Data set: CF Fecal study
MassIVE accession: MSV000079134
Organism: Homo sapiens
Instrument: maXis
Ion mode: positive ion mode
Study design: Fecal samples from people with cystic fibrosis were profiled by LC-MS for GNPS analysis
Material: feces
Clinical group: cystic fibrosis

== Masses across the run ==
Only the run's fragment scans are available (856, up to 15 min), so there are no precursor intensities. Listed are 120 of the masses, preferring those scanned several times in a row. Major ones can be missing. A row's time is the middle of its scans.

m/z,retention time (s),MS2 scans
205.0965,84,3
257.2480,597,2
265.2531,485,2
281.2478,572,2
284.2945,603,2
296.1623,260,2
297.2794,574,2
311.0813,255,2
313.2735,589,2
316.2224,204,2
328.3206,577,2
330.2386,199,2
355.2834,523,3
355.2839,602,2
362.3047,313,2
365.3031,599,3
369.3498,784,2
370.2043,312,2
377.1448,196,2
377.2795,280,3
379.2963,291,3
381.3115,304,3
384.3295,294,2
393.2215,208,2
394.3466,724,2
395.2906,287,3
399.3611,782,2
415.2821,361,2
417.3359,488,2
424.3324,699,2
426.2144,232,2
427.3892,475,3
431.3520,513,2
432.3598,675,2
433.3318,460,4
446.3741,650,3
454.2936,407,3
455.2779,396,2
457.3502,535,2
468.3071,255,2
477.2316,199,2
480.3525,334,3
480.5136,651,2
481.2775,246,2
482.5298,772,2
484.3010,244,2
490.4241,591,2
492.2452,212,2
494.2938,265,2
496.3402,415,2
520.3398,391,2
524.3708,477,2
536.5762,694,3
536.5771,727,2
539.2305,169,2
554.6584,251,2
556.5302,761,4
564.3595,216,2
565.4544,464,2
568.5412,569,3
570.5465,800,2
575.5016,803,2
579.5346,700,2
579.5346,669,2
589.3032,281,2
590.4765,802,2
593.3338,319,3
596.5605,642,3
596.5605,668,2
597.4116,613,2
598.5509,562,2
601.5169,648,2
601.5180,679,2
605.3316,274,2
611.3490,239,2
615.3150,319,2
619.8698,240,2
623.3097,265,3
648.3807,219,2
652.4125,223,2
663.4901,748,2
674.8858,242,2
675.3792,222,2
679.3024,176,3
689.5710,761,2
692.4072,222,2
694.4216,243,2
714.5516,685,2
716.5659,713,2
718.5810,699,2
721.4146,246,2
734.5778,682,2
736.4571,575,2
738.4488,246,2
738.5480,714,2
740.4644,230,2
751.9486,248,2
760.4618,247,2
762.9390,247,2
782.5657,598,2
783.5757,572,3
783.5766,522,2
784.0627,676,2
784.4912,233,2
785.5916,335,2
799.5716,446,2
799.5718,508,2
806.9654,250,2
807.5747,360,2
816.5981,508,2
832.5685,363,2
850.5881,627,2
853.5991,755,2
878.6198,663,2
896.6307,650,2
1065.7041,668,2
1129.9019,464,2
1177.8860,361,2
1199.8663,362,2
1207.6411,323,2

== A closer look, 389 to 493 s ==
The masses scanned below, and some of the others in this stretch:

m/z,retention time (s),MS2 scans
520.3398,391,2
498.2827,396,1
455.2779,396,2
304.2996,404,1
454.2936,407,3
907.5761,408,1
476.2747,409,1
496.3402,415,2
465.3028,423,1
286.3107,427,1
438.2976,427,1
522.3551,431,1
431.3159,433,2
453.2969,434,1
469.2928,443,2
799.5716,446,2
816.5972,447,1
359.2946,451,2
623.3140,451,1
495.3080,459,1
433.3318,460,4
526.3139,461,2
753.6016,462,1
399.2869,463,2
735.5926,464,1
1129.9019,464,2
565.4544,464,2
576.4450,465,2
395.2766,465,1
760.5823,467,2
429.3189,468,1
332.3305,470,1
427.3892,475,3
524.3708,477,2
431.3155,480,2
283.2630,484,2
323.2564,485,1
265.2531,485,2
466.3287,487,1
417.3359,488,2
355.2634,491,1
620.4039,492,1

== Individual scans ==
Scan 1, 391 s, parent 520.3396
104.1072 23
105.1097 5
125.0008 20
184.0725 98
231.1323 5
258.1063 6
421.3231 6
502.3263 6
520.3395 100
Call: LPC 18:2, C26H50NO7P, [M+H]+; lysophosphatidylcholine by its class-specific fragments.
Peak assignments: m/z 104.1072 C5H14NO+; m/z 184.0725 C5H15NO4P+; m/z 502.3263 C26H49NO6P+ (H2O lost); m/z 520.3395 C26H51NO7P+ (precursor)

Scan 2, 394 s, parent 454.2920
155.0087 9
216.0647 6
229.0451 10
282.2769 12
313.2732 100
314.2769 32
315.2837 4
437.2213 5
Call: Lipid: LPE 16:0 (C21H44NO7P, [M+H]+).
Peak assignments: m/z 229.0451 C6H14O7P+; m/z 282.2769 C18H36NO+; m/z 313.2732 C19H37O3+

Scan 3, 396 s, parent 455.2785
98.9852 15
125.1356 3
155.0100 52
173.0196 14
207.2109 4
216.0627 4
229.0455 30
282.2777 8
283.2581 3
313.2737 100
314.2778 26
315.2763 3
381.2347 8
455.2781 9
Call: Ion C21H44O8P+, likely [M+H]+ of C21H43O8P; structure open. (p = 0.97). Class: Glycerophospholipids.
Peak assignments: m/z 155.0100 C3H8O5P+; m/z 173.0196 C3H10O6P+; m/z 229.0455 C6H14O7P+; m/z 313.2737 C19H37O3+; m/z 455.2781 C21H44O8P+ (precursor)

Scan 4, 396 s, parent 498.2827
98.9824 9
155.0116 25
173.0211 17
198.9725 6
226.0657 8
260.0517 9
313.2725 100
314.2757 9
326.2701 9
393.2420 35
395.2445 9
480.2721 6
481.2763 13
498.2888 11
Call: Probably LPS 16:0, C22H44NO9P, as [M+H]+. (p = 0.72).
Peak assignments: m/z 173.0211 C3H10O6P+; m/z 260.0517 C6H15NO8P+; m/z 313.2725 C19H37O3+; m/z 326.2701 C19H36NO3+; m/z 480.2721 C22H43NO8P+ (H2O lost)

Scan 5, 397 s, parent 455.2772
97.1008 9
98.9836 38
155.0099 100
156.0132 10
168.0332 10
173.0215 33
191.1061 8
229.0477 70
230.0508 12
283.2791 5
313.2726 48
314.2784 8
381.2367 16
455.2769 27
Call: A weak lead: LPG O-15:1, C21H43O8P, [M+H]+. (p = 0.65).
Peak assignments: m/z 97.1008 C7H13+; m/z 98.9836 H4O4P+; m/z 155.0099 C3H8O5P+; m/z 173.0215 C3H10O6P+; m/z 191.1061 C12H15O2+; m/z 313.2726 C19H37O3+; m/z 381.2367 C18H38O6P+ (C3H6O2 lost); m/z 455.2769 C21H44O8P+ (precursor)

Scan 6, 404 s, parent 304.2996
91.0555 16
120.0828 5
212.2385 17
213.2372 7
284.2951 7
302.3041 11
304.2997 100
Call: The ion is C21H38N+. This scan alone may not settle the call.

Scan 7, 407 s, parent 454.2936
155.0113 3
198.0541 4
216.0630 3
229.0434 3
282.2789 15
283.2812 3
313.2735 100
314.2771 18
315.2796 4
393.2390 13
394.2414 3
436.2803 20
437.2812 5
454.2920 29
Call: lysophosphatidylethanolamine; LPE 16:0; C21H44NO7P; [M+H]+.
Peak assignments: m/z 282.2789 C18H36NO+; m/z 313.2735 C19H37O3+; m/z 393.2390 C19H38O6P+ (C2H7NO lost); m/z 436.2803 C21H43NO6P+ (H2O lost); m/z 454.2920 C21H45NO7P+ (precursor)

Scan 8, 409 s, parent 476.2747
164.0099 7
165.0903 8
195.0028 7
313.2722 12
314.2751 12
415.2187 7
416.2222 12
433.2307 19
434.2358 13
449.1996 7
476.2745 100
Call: This mass peaks at the same time as that of scan 2, and together they fit one molecule, C21H44NO7P, as [M+H]+ there and [M+Na]+ here. A weak lead: LPE 16:0, C21H44NO7P, [M+Na]+. (p = 0.64).
Peak assignments: m/z 165.0903 C10H13O2+; m/z 195.0028 C3H9NaO6P+; m/z 313.2722 C19H37O3+; m/z 415.2187 C19H37NaO6P+ (C2H7NO lost); m/z 433.2307 C19H39NaO7P+ (C2H5N lost); m/z 476.2745 C21H44NNaO7P+ (precursor)

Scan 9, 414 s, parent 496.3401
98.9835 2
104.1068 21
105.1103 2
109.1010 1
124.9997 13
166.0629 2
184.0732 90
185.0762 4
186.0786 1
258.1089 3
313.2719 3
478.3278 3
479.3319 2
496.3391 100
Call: LPC 16:0, C24H50NO7P, [M+H]+; lysophosphatidylcholine by its class-specific fragments. Branching and the place of the chain on the backbone are not determined.
Peak assignments: m/z 104.1068 C5H14NO+; m/z 124.9997 C2H6O4P+; m/z 184.0732 C5H15NO4P+; m/z 496.3391 C24H51NO7P+ (precursor)

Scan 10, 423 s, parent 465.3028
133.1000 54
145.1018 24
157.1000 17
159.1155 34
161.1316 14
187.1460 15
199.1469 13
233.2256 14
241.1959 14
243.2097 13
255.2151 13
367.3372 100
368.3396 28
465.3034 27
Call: Tentative composition C27H45O4S+. This scan alone may not settle the call. (p = 0.63).
Peak assignments: m/z 133.1000 C10H13+; m/z 145.1018 C11H13+; m/z 157.1000 C12H13+; m/z 159.1155 C12H15+; m/z 161.1316 C12H17+; m/z 199.1469 C15H19+; m/z 233.2256 C17H29+; m/z 241.1959 C18H25+; m/z 243.2097 C18H27+; m/z 255.2151 C16H31S+; m/z 367.3372 C27H43+ (H2O4S lost); m/z 465.3034 C27H45O4S+ (precursor)
Structure candidates, most likely first: Vitamin D3 sulfoconjugate, C=C1CCC(OS(=O)(=O)O)CC1=CC=C1CCCC2(C)C1CCC2C(C)CCCC(C)C as [M+H]+ (0.06); CC(C)CCCC(C)C1CCC2C3CC=C4CCCC5(OS(=O)(=O)O5)C4(C)C3CCC12C as [M+H]+ (0.04); CC(C)CCCC(C)C1CCC2C3C(O)C=C4CC(OS(=O)(=O)O)CCC4(C)C3CCC12C as [M+H-H2O]+ (0.03); cholesta-5,7-dien-3beta-ol 3-sulfate, CC(C)CCCC(C)C1CCC2C3=CC=C4CC(OS(=O)(=O)O)CCC4(C)C3CCC21C as [M+H]+ (0.03); other (0.84)

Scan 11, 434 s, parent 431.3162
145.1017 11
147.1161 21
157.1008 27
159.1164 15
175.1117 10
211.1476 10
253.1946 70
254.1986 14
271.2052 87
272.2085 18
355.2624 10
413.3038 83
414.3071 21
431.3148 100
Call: The ion is C27H43O4+. (p = 1.00). Class: Steroids and steroid derivatives.
Peak assignments: m/z 145.1017 C11H13+; m/z 147.1161 C11H15+; m/z 157.1008 C12H13+; m/z 159.1164 C12H15+; m/z 175.1117 C12H15O+; m/z 211.1476 C16H19+; m/z 253.1946 C19H25+; m/z 271.2052 C19H27O+; m/z 355.2624 C24H35O2+ (C3H8O2 lost); m/z 413.3038 C27H41O3+ (H2O lost); m/z 431.3148 C27H43O4+ (precursor)

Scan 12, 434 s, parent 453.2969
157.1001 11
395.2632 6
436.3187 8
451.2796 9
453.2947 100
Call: Tentative composition C27H42NaO4+.

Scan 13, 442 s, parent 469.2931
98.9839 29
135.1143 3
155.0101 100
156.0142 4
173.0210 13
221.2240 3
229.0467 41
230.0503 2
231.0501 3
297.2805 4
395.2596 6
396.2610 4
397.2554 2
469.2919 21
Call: Lipid LPG O-16:1 (C22H45O8P, [M+H]+); chains and positions are not fixed. (p = 0.93).
Peak assignments: m/z 98.9839 H4O4P+; m/z 155.0101 C3H8O5P+; m/z 173.0210 C3H10O6P+; m/z 229.0467 C6H14O7P+; m/z 469.2919 C22H46O8P+ (precursor)

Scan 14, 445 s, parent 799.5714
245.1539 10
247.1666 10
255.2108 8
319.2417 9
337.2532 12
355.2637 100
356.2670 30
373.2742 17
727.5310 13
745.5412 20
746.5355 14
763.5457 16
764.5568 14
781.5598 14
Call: [M+H]+ of C48H78O9; a weak lead is CC(CCC(=O)OC1CCC2(C)C(C1)CC(O)C1C2CC(O)C2(C)C(C(C)CCC(=O)O)CCC12)C1CCC2C3C(O)CC4CC(O)CCC4(C)C3CC(O)C12C or something close to it. (p = 0.50).
Peak assignments: m/z 245.1539 C16H21O2+; m/z 255.2108 C19H27+; m/z 319.2417 C24H31+; m/z 337.2532 C24H33O+; m/z 355.2637 C24H35O2+; m/z 373.2742 C24H37O3+; m/z 727.5310 C48H71O5+; m/z 745.5412 C48H73O6+ (3 H2O lost); m/z 746.5355 C44H74O9+•; m/z 763.5457 C48H75O7+ (2 H2O lost); m/z 764.5568 C48H76O7+•; m/z 781.5598 C48H77O8+ (H2O lost)
Structure candidates for C48H78O9 [M+H]+, most likely first: CC(CCC(=O)OC1CCC2(C)C(C1)CC(O)C1C2CC(O)C2(C)C(C(C)CCC(=O)O)CCC12)C1CCC2C3C(O)CC4CC(O)CCC4(C)C3CC(O)C12C (0.36); CC(CCC(=O)OC(=O)CCC(C)C1CCC2C3C(O)CC4CC(O)CCC4(C)C3CC(O)C12C)C1CCC2C3C(O)CC4CC(O)CCC4(C)C3CC(O)C12C (0.32); other (0.32)

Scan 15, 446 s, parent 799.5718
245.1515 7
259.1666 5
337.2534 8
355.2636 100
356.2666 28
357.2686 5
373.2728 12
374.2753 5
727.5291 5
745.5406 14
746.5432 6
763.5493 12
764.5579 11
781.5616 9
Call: [M+H]+ of C48H78O9; a weak lead is CC(CCC(=O)OC1CCC2(C)C(C1)CC(O)C1C2CC(O)C2(C)C(C(C)CCC(=O)O)CCC12)C1CCC2C3C(O)CC4CC(O)CCC4(C)C3CC(O)C12C or something close to it. (p = 0.52).
Peak assignments: m/z 245.1515 C16H21O2+; m/z 337.2534 C24H33O+; m/z 355.2636 C24H35O2+; m/z 373.2728 C24H37O3+; m/z 727.5291 C48H71O5+; m/z 745.5406 C48H73O6+ (3 H2O lost); m/z 763.5493 C48H75O7+ (2 H2O lost); m/z 764.5579 C48H76O7+•; m/z 781.5616 C48H77O8+ (H2O lost)
Structure candidates for C48H78O9 [M+H]+, most likely first: CC(CCC(=O)OC1CCC2(C)C(C1)CC(O)C1C2CC(O)C2(C)C(C(C)CCC(=O)O)CCC12)C1CCC2C3C(O)CC4CC(O)CCC4(C)C3CC(O)C12C (0.30); CC(CCC(=O)OC(=O)CCC(C)C1CCC2C3C(O)CC4CC(O)CCC4(C)C3CC(O)C12C)C1CCC2C3C(O)CC4CC(O)CCC4(C)C3CC(O)C12C (0.07); other (0.63)

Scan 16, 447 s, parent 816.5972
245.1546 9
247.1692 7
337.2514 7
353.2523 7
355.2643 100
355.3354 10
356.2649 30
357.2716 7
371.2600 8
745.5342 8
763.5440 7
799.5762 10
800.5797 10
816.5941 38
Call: Comes out with scan 14, and the two masses fit one molecule, C48H78O9, as [M+H]+ there and [M+NH4]+ here. The ion is then C48H82NO9+.
Peak assignments: m/z 247.1692 C16H23O2+; m/z 337.2514 C24H33O+; m/z 353.2523 C17H37O7+; m/z 355.2643 C24H35O2+; m/z 355.3354 C26H43+; m/z 745.5342 C48H73O6+; m/z 763.5440 C48H75O7+ (2 H2O + NH3 lost); m/z 800.5797 C48H80O9+•; m/z 816.5941 C48H82NO9+ (precursor)
Structure candidates for C48H78O9 [M+NH4]+, most likely first: CC(CCC(=O)OC1CCC2(C)C(C1)CC(O)C1C2CC(O)C2(C)C(C(C)CCC(=O)O)CCC12)C1CCC2C3C(O)CC4CC(O)CCC4(C)C3CC(O)C12C (0.26); CC(CCC(=O)OC(=O)CCC(C)C1CCC2C3C(O)CC4CC(O)CCC4(C)C3CC(O)C12C)C1CCC2C3C(O)CC4CC(O)CCC4(C)C3CC(O)C12C (0.09); CC(CCC(=O)O)C1CCC2C3C(O)CC4CCCC(C5CC(O)CC6CC(O)C7C8CCC(C(C)CCC(=O)O)C8(C)C(O)CC7C65C)C4(C)C3CC(O)C12C (0.06); other (0.59)

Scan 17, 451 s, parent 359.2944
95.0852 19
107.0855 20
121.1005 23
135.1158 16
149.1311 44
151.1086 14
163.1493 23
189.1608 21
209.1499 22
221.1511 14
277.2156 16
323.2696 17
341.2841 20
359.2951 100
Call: [M+H-H2O]+ of C24H40O3; a weak lead is Lithocholic acid, CC(CCC(=O)O)C1CCC2C3CCC4CC(O)CCC4(C)C3CCC12C or something close to it. (p = 0.51). Class: Steroids and steroid derivatives.
Peak assignments: m/z 95.0852 C7H11+; m/z 107.0855 C8H11+; m/z 121.1005 C9H13+; m/z 135.1158 C10H15+; m/z 149.1311 C11H17+; m/z 277.2156 C18H29O2+ (C6H10 lost); m/z 341.2841 C24H37O+ (H2O lost)
Structure candidates for C24H40O3 [M+H-H2O]+, most likely first: Lithocholic acid, CC(CCC(=O)O)C1CCC2C3CCC4CC(O)CCC4(C)C3CCC12C (0.45); CC(CCC(=O)O)C1CCC2C3CCC4CCCC(O)C4(C)C3CCC12C (0.04); CC(CCC1CCC2C3CCC4CC(O)CCC4(C)C3CCC12C)C(=O)O (0.03); other (0.48)

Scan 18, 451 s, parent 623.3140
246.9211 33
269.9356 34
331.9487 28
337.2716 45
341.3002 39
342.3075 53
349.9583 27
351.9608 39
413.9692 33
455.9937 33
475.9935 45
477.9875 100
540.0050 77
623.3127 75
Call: Tentative composition C27H53NaO12P+. This scan alone may not settle the call.

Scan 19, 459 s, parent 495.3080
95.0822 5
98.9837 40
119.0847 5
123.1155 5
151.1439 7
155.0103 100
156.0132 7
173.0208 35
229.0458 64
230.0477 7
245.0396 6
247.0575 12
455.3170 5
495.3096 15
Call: Probably LPG O-18:2, C24H47O8P, as [M+H]+. (p = 0.74).
Peak assignments: m/z 98.9837 H4O4P+; m/z 119.0847 C9H11+; m/z 123.1155 C9H15+; m/z 155.0103 C3H8O5P+; m/z 173.0208 C3H10O6P+; m/z 229.0458 C6H14O7P+; m/z 247.0575 C6H16O8P+; m/z 495.3096 C24H48O8P+ (precursor)

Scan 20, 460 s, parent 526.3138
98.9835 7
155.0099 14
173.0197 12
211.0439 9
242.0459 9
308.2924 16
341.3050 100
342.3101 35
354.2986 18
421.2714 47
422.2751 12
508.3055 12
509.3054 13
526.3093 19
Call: Probably LPS 18:0, C24H48NO9P, as [M+H]+. (p = 0.73).
Peak assignments: m/z 98.9835 H4O4P+; m/z 155.0099 C3H8O5P+; m/z 173.0197 C3H10O6P+; m/z 308.2924 C20H38NO+; m/z 341.3050 C21H41O3+; m/z 354.2986 C21H40NO3+; m/z 421.2714 C21H42O6P+; m/z 526.3093 C24H49NO9P+ (precursor)

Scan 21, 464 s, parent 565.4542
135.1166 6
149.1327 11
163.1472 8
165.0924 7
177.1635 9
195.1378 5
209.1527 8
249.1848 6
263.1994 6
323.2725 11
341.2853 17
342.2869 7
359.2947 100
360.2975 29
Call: Fragments with one fitting formula: 163.1472 C12H19+, 149.1327 C11H17+, 135.1166 C10H15+.

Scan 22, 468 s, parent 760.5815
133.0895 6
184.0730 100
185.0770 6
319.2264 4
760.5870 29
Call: Ion C42H83NO8P+, likely [M+H]+ of C42H82NO8P; structure open. (p = 0.90). Class: Glycerophospholipids.
Peak assignments: m/z 184.0730 C5H15NO4P+; m/z 319.2264 C20H31O3+; m/z 760.5870 C42H83NO8P+ (precursor)

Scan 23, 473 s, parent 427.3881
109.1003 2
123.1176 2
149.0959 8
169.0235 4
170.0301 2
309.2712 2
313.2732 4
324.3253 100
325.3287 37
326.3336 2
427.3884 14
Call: [M+H]+ of C25H50N2O3; probably carboxymethyl-dimethyl-[3-(octadecanoylamino)propyl]azanium, CCCCCCCCCCCCCCCCCC(=O)NCCC[N+](C)(C)CC(=O)[O-] or a near isomer. (p = 0.81). Class: Carboxylic acids and derivatives.
Peak assignments: m/z 149.0959 C10H13O+; m/z 324.3253 C21H42NO+; m/z 427.3884 C25H51N2O3+ (precursor)

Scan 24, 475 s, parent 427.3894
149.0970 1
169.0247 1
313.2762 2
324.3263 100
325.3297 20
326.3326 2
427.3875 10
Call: [M+H]+ of C25H50N2O3; a weak lead is carboxymethyl-dimethyl-[3-(octadecanoylamino)propyl]azanium, CCCCCCCCCCCCCCCCCC(=O)NCCC[N+](C)(C)CC(=O)[O-] or something close to it. (p = 0.69).
Peak assignments: m/z 324.3263 C21H42NO+; m/z 427.3875 C25H51N2O3+ (precursor)

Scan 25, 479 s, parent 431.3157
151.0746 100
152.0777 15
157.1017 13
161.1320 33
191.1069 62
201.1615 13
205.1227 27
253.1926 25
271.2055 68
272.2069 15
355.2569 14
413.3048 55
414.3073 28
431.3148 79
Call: Ion C27H43O4+, likely [M+H]+ of C27H42O4; structure open. (p = 0.74).
Peak assignments: m/z 151.0746 C9H11O2+; m/z 157.1017 C12H13+; m/z 161.1320 C12H17+; m/z 191.1069 C12H15O2+; m/z 205.1227 C13H17O2+; m/z 271.2055 C19H27O+; m/z 413.3048 C27H41O3+ (H2O lost); m/z 431.3148 C27H43O4+ (precursor)

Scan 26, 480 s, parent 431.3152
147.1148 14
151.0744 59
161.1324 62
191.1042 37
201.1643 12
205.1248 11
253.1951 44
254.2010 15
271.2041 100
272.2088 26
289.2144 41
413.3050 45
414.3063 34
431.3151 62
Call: Ion C27H43O4+, likely [M+H]+ of C27H42O4; structure open. (p = 0.86).
Peak assignments: m/z 151.0744 C9H11O2+; m/z 161.1324 C12H17+; m/z 201.1643 C15H21+; m/z 253.1951 C19H25+; m/z 271.2041 C19H27O+; m/z 289.2144 C19H29O2+; m/z 413.3050 C27H41O3+ (H2O lost); m/z 431.3151 C27H43O4+ (precursor)
Structure candidates for C27H42O4 [M+H]+, most likely first: 1beta-Hydroxycrabbogenin, C=C1CCC2(OC1)OC1CC3C4CCC5CC(O)CC(O)C5(C)C4CCC3(C)C1C2C (0.12); CC1C2C(CC3C4CCC5CC(O)CCC5(C)C4C=CC32C)OC12CCC(C)(O)CO2 (0.05); Nuatigenin, CC1C2C(CC3C4CC=C5CC(O)CCC5(C)C4CCC32C)OC12CCC(C)(CO)O2 (0.04); other (0.79)

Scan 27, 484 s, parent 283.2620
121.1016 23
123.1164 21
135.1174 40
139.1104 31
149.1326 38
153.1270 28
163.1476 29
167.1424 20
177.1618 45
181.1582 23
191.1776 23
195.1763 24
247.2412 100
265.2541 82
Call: Tentative composition C18H35O2+. (p = 0.80).
Peak assignments: m/z 121.1016 C9H13+; m/z 123.1164 C9H15+; m/z 135.1174 C10H15+; m/z 139.1104 C9H15O+; m/z 149.1326 C11H17+; m/z 153.1270 C10H17O+; m/z 167.1424 C11H19O+; m/z 181.1582 C12H21O+; m/z 247.2412 C18H31+ (2 H2O lost)

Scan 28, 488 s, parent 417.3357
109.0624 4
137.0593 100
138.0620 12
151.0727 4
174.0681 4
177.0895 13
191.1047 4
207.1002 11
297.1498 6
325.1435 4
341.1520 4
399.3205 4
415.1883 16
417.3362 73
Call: Tentative composition C27H45O3+. (p = 0.87).
Peak assignments: m/z 137.0593 C8H9O2+; m/z 177.0895 C11H13O2+; m/z 207.1002 C12H15O3+; m/z 417.3362 C27H45O3+ (precursor)

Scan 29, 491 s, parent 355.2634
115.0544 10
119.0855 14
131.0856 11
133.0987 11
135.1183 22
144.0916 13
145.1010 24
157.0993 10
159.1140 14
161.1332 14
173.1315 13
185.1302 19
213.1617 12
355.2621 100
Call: Fragments with one fitting formula: 173.1315 C13H17+, 145.1010 C11H13+, 131.0856 C10H11+, 119.0855 C9H11+, 115.0544 C9H7+.

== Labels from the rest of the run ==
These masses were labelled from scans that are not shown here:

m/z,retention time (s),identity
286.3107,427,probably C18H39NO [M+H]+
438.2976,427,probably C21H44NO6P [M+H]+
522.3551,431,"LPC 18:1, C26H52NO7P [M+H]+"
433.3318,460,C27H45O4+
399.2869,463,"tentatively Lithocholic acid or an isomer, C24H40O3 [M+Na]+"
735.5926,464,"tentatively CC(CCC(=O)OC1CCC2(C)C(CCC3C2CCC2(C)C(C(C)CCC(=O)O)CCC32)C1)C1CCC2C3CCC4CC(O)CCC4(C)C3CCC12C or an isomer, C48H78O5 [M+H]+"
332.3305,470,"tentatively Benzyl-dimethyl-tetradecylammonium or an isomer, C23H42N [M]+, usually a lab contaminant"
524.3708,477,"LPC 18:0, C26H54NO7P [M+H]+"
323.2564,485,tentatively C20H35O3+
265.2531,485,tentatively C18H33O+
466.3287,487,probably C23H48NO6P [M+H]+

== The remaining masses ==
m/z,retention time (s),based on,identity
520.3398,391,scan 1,"LPC 18:2, C26H50NO7P [M+H]+"
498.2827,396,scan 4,"likely LPS 16:0, C22H44NO9P [M+H]+"
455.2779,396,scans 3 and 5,"tentatively LPG O-15:1, C21H43O8P [M+H]+"
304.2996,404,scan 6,probably C21H38N+
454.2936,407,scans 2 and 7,"LPE 16:0, C21H44NO7P [M+H]+"
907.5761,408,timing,probably [2M+H]+ of the molecule that gives 454.2936 (LPE 16:0)
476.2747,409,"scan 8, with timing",probably [M+Na]+ of the molecule that gives 454.2936 (LPE 16:0)
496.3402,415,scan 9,"LPC 16:0, C24H50NO7P [M+H]+"
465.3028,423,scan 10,tentatively C27H45O4S+
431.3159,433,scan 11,C27H43O4+
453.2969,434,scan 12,tentatively C27H42NaO4+
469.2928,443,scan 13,"LPG O-16:1, C22H45O8P [M+H]+"
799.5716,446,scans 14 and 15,"tentatively CC(CCC(=O)OC1CCC2(C)C(C1)CC(O)C1C2CC(O)C2(C)C(C(C)CCC(=O)O)CCC12)C1CCC2C3C(O)CC4CC(O)CCC4(C)C3CC(O)C12C or an isomer, C48H78O9 [M+H]+"
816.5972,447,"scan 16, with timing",probably [M+NH4]+ of the molecule that gives 799.5716 (C48H78O9)
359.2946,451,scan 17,"tentatively Lithocholic acid or an isomer, C24H40O3 [M+H-H2O]+"
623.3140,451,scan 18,tentatively C27H53NaO12P+
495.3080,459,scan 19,"likely LPG O-18:2, C24H47O8P [M+H]+"
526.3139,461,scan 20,"likely LPS 18:0, C24H48NO9P [M+H]+"
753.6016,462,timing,probably [2M+H]+ of the molecule that gives 399.2869 (tentatively Lithocholic acid or an isomer)
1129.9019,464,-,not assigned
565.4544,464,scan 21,not assigned
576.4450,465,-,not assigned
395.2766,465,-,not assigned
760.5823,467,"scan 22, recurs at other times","probably C42H82NO8P [M+H]+ (perhaps background, or a peak's tail)"
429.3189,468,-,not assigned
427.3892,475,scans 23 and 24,"likely carboxymethyl-dimethyl-[3-(octadecanoylamino)propyl]azanium or an isomer, C25H50N2O3 [M+H]+, usually a lab contaminant"
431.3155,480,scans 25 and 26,probably C27H42O4 [M+H]+
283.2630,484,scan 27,tentatively C18H35O2+
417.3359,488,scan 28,tentatively C27H45O3+
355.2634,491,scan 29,not assigned
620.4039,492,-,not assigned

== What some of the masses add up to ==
- At 407 s, 3 masses probably come from one molecule, LPE 16:0 (C21H44NO7P): 454.2936 [M+H]+, 476.2747 [M+Na]+ and 907.5761 [2M+H]+.
- At 446 s, 2 masses probably come from one molecule, tentatively CC(CCC(=O)OC1CCC2(C)C(C1)CC(O)C1C2CC(O)C2(C)C(C(C)CCC(=O)O)CCC12)C1CCC2C3C(O)CC4CC(O)CCC4(C)C3CC(O)C12C or an isomer (C48H78O9): 799.5716 [M+H]+ and 816.5972 [M+NH4]+.
- At 463 s, 2 masses probably come from one molecule, tentatively Lithocholic acid or an isomer (C24H40O3): 399.2869 [M+Na]+ and 753.6016 [2M+H]+.